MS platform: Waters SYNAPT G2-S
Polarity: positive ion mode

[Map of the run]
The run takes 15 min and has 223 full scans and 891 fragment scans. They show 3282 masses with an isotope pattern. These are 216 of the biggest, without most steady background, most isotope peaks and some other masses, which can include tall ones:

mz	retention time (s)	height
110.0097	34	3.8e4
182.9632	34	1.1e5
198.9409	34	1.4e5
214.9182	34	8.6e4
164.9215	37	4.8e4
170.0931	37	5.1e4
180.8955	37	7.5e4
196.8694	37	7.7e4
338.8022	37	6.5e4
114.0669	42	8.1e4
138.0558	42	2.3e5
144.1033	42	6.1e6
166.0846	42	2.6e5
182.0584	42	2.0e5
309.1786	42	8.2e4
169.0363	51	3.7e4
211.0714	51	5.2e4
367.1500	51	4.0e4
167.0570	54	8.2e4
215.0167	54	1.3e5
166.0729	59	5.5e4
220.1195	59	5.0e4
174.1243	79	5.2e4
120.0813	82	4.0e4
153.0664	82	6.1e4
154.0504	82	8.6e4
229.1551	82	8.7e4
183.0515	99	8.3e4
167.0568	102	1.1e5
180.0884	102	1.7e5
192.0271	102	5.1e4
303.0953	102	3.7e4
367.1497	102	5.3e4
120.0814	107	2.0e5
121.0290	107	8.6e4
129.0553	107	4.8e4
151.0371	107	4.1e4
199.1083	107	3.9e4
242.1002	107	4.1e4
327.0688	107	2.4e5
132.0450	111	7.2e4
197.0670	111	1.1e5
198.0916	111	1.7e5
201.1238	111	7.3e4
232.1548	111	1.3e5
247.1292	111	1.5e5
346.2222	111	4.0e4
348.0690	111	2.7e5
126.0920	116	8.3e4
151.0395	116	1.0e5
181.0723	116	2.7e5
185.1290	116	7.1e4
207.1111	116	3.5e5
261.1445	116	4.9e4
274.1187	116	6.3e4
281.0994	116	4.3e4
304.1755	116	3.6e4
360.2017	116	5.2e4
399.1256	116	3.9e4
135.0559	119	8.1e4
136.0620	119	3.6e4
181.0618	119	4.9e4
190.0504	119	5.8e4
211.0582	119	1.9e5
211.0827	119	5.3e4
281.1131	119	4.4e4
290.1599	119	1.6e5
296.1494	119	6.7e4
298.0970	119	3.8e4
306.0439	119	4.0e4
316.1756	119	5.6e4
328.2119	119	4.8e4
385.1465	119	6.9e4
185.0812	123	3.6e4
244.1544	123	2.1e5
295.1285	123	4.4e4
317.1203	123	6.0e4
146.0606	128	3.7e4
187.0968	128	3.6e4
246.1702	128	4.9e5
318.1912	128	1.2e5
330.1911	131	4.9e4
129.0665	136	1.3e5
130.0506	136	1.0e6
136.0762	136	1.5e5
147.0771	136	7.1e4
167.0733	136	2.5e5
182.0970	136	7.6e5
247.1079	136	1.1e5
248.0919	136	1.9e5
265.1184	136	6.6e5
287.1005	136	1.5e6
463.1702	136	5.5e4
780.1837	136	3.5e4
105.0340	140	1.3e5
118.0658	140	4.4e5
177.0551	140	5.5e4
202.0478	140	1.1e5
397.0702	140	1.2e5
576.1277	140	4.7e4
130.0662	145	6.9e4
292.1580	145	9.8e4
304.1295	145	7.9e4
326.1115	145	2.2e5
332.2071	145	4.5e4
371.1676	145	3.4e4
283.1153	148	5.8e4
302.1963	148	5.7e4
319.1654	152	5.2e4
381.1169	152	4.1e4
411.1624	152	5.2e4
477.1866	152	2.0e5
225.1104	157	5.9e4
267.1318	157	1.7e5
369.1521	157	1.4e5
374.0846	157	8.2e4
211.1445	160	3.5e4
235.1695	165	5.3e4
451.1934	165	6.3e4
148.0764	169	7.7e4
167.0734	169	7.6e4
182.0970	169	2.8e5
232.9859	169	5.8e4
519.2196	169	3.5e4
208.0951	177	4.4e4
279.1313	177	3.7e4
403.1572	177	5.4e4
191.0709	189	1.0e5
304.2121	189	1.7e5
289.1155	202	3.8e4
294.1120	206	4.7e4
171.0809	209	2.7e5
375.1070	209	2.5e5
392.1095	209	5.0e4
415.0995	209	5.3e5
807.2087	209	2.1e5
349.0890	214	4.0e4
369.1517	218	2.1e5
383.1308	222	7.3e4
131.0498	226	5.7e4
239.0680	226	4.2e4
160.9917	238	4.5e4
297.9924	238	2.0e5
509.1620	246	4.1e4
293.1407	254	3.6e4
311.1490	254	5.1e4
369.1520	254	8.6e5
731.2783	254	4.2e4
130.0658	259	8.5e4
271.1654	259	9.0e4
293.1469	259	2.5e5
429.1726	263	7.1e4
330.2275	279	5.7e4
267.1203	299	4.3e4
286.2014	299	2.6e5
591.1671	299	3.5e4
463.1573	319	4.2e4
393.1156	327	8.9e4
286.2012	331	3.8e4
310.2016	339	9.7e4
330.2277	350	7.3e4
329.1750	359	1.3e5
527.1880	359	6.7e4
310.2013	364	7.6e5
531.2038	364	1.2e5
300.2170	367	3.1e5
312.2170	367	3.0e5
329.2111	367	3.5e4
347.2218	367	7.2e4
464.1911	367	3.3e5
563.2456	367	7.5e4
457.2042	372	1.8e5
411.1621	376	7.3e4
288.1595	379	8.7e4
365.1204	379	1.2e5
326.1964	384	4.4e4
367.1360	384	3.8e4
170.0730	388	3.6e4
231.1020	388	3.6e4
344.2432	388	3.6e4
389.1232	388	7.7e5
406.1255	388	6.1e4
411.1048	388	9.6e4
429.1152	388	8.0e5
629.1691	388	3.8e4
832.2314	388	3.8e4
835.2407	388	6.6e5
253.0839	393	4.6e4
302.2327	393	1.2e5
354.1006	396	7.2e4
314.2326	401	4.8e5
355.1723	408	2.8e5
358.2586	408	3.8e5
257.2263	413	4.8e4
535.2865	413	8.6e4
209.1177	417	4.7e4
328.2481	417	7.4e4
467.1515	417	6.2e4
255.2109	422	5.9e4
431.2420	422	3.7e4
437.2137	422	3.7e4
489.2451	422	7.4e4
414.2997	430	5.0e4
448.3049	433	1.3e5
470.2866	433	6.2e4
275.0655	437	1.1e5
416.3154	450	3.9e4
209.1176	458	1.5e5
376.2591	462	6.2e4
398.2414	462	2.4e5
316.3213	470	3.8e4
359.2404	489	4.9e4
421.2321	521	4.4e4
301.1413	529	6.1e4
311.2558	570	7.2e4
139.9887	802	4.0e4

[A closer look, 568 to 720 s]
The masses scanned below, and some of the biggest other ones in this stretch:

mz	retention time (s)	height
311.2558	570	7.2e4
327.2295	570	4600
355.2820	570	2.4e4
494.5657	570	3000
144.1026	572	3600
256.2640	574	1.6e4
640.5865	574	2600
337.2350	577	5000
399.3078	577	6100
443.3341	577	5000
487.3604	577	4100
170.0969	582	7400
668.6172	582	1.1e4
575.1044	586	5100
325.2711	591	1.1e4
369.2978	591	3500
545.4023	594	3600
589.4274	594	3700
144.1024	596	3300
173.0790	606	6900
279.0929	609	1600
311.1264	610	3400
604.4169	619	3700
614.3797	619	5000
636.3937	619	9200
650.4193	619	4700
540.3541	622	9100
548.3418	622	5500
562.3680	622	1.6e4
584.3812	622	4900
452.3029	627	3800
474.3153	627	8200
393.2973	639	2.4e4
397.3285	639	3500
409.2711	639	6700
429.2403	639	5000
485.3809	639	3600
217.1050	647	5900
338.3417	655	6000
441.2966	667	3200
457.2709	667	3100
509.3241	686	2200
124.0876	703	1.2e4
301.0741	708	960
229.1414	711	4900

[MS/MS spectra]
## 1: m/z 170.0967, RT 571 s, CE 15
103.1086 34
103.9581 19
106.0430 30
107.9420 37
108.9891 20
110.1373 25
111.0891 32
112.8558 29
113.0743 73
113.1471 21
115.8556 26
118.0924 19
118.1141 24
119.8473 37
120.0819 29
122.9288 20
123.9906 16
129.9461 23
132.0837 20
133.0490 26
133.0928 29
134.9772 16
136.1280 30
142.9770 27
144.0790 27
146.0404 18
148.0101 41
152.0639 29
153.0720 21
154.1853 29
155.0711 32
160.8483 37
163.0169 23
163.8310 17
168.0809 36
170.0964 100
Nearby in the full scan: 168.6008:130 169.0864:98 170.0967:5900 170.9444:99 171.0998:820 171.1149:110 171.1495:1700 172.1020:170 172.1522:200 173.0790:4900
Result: Ion formula C12H12N+; adduct and structure open. A better scan would help confirm this. Much of the strong signal is not assigned to this ion.

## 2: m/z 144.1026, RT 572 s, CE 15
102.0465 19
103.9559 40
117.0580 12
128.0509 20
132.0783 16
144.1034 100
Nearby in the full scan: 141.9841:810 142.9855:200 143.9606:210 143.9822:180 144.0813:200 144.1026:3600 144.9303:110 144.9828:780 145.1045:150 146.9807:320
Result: Best ion formula, uncertain: C7H14NO2+. Much of the strong signal is not assigned to this ion.

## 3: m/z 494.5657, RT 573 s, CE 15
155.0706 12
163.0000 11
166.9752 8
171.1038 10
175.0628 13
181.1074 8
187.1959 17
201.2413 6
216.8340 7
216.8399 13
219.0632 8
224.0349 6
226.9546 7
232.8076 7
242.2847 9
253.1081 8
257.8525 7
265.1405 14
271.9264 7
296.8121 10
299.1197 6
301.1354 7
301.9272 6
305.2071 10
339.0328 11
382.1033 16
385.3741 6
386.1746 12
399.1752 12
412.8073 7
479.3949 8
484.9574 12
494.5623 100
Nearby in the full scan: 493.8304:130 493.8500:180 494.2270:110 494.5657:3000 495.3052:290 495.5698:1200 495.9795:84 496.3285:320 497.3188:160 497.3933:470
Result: Best ion formula, uncertain: C34H72N+. A better scan would help confirm this. Much of the strong signal is not assigned to this ion.

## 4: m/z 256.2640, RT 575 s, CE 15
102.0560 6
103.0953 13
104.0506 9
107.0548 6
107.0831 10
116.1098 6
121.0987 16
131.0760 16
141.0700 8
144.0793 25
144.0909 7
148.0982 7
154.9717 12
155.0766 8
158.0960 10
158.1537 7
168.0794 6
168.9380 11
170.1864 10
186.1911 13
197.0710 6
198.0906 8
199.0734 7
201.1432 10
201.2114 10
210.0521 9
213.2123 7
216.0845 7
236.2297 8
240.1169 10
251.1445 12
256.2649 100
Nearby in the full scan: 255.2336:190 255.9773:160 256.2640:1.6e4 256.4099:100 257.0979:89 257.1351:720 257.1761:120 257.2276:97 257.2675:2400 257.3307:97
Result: No confident formula. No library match.

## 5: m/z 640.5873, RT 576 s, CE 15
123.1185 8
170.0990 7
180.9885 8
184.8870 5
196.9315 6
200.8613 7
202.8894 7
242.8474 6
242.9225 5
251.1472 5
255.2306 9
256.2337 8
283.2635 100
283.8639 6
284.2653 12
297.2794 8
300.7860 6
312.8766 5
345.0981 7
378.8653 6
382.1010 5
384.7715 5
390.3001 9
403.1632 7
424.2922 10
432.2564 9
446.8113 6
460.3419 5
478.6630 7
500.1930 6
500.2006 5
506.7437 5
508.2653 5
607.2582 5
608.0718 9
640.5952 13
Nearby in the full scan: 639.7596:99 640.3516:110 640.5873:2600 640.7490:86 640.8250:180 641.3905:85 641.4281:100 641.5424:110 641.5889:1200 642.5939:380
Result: Best ion formula, uncertain: C39H78NO5+. Estimated probability 0.60.
Fragment ions: 640.5952: C39H78NO5+ (precursor) | 297.2794: C19H37O2+ | 283.2635: C18H35O2+ | 255.2306: C16H31O2+

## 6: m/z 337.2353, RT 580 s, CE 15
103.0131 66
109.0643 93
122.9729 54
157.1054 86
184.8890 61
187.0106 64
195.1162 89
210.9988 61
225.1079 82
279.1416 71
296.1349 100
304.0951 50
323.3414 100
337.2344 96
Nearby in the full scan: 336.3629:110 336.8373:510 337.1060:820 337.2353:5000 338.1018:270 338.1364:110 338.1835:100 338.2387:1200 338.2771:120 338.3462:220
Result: Best ion formula, uncertain: C18H34NaO4+. Another ion of the same compound would help confirm this. Much of the strong signal is not assigned to this ion.

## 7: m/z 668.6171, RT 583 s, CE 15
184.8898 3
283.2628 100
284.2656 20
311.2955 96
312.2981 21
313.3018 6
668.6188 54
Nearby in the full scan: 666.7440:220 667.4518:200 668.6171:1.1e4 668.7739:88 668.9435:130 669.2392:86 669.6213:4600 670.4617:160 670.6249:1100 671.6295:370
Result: Best ion formula, uncertain: C41H82NO5+.
Fragment ions: 668.6188: C41H82NO5+ (precursor) | 311.2955: C20H39O2+ | 283.2628: C18H35O2+

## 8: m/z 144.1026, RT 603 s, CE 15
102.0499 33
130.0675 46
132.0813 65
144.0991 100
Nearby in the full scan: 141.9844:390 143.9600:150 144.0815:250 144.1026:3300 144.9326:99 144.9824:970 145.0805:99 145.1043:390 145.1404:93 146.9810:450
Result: Best ion formula, uncertain: C7H14NO2+.

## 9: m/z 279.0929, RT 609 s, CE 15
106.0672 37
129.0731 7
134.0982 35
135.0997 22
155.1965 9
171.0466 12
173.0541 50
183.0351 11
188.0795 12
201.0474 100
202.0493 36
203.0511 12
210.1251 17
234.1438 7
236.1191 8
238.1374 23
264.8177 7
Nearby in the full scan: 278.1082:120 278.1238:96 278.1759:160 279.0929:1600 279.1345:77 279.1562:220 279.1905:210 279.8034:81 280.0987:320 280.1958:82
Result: Likely Triphenylphosphine oxide, O=P(c1ccccc1)(c1ccccc1)c1ccccc1 (C18H15OP, [M+H]+). Much of the strong signal is not assigned to this ion.

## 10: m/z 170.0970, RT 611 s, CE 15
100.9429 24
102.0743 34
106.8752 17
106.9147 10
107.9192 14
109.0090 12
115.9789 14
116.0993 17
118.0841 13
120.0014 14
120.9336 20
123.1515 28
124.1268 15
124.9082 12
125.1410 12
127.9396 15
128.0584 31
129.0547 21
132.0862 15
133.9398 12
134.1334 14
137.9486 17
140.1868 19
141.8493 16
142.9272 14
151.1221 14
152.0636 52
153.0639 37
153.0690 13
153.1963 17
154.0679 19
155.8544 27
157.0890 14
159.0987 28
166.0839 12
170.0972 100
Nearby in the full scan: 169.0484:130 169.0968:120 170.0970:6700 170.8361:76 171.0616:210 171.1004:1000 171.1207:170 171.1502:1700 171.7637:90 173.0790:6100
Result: Ion formula C12H12N+; adduct and structure open. A better scan would help confirm this. Much of the strong signal is not assigned to this ion.

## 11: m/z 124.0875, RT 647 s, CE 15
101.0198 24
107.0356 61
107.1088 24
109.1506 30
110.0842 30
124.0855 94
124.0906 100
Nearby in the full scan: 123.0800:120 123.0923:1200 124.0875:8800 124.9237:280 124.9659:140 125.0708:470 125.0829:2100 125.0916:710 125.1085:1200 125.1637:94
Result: Best ion formula, uncertain: C6H10N3+. A better scan would help confirm this.

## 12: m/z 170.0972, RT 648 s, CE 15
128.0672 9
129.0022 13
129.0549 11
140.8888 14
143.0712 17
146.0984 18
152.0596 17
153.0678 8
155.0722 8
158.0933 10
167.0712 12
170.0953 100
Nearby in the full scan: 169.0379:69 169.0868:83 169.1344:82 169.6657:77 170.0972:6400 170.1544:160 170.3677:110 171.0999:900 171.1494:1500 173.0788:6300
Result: Ion formula C12H12N+; adduct and structure open. A better scan would help confirm this.

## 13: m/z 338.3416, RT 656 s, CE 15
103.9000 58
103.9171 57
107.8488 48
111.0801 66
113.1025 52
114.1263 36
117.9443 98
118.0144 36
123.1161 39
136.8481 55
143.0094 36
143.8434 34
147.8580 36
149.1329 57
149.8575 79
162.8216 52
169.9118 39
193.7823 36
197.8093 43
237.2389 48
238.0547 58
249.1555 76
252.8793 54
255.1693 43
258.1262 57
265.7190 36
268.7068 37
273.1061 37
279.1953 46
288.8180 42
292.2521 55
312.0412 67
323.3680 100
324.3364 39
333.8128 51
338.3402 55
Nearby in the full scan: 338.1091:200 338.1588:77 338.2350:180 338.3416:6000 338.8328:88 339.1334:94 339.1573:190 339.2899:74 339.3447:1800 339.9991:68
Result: Best ion formula, uncertain: C22H44NO+. A better scan would help confirm this. Much of the strong signal is not assigned to this ion.

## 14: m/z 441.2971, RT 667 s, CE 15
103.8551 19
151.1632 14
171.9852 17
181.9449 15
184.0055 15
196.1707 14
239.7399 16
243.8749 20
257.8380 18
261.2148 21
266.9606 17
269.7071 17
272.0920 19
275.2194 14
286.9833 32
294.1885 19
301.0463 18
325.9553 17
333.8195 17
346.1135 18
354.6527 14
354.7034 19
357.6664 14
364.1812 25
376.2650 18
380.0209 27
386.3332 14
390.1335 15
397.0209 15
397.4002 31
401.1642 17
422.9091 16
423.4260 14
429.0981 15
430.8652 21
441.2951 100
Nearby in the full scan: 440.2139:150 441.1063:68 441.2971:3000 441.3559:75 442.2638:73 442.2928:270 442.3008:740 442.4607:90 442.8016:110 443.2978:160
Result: Ion formula C26H42NaO4+; adduct and structure open. Another ion of the same compound would help confirm this. Much of the strong signal is not assigned to this ion.

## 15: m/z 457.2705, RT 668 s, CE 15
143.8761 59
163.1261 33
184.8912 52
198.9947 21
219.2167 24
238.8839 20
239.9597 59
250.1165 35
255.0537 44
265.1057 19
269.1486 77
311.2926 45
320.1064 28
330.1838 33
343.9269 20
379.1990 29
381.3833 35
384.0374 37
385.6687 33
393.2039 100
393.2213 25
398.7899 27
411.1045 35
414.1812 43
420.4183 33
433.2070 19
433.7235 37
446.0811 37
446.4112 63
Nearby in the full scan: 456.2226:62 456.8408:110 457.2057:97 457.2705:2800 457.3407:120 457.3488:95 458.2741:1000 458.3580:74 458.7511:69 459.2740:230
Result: Ion formula C26H42KO4+; adduct and structure open. Another ion of the same compound would help confirm this. Much of the strong signal is not assigned to this ion.

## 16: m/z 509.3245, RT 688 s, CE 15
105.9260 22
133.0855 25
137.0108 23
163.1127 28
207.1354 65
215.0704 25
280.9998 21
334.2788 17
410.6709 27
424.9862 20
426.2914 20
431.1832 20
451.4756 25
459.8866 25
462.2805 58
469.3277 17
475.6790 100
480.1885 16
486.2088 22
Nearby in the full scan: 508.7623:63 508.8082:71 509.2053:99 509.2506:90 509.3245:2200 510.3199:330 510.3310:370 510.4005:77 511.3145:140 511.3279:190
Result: Best ion formula, uncertain: C27H50KO6+. Another ion of the same compound would help confirm this. Much of the strong signal is not assigned to this ion.

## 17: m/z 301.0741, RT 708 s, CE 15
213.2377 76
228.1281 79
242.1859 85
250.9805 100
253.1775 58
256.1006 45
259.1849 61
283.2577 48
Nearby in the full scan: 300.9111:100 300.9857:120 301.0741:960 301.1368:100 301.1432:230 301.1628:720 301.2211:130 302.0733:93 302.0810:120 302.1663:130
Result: Ion formula C18H15NaOP+; adduct and structure open. Another ion of the same compound would help confirm this. Much of the strong signal is not assigned to this ion. The spectrum may be mixed.

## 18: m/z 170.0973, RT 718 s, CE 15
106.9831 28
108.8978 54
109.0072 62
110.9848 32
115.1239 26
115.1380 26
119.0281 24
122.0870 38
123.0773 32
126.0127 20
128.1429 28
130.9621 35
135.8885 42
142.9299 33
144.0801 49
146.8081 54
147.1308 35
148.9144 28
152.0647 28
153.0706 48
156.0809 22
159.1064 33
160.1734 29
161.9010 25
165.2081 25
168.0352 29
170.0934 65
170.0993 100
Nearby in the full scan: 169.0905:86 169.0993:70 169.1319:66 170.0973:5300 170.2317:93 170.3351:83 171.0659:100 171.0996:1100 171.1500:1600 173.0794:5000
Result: Best ion formula, uncertain: C12H12N+. A better scan would help confirm this. Much of the strong signal is not assigned to this ion.

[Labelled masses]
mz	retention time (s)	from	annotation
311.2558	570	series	likely an ethoxylated polymer, in a series with steps of C2H4O
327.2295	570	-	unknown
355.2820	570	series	likely an ethoxylated polymer, in a series with steps of C2H4O
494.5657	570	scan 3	tentatively C34H72N+ (the spectrum may be mixed)
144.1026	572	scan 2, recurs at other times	tentatively C7H14NO2+ (the spectrum may be mixed) (perhaps background, or a peak's tail)
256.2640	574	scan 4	unknown
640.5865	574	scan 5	tentatively C39H78NO5+
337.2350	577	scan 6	tentatively C18H34NaO4+ (the spectrum may be mixed)
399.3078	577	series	likely an ethoxylated polymer, in a series with steps of C2H4O
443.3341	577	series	likely an ethoxylated polymer, in a series with steps of C2H4O
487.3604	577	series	likely an ethoxylated polymer, in a series with steps of C2H4O
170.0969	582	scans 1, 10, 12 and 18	probably C12H12N+ (the spectrum may be mixed)
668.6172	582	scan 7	tentatively C41H82NO5+
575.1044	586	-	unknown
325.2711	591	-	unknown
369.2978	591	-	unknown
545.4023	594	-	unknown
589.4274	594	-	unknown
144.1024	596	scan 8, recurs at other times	tentatively C7H14NO2+ (perhaps background, or a peak's tail)
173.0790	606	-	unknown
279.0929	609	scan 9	likely Triphenylphosphine oxide, C18H15OP [M+H]+ (the spectrum may be mixed), usually a lab contaminant
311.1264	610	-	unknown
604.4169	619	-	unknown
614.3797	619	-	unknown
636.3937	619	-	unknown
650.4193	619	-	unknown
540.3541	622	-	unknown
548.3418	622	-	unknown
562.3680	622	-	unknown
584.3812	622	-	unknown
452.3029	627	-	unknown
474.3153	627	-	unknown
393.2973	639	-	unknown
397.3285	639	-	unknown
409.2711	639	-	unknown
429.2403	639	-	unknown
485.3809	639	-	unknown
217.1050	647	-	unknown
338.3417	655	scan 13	tentatively C22H44NO+ (the spectrum may be mixed)
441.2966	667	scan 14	probably C26H42NaO4+ (the spectrum may be mixed)
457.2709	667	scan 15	probably C26H42KO4+ (the spectrum may be mixed)
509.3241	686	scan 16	tentatively C27H50KO6+ (the spectrum may be mixed)
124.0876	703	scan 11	tentatively C6H10N3+
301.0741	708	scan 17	probably C18H15NaOP+ (the spectrum may be mixed)
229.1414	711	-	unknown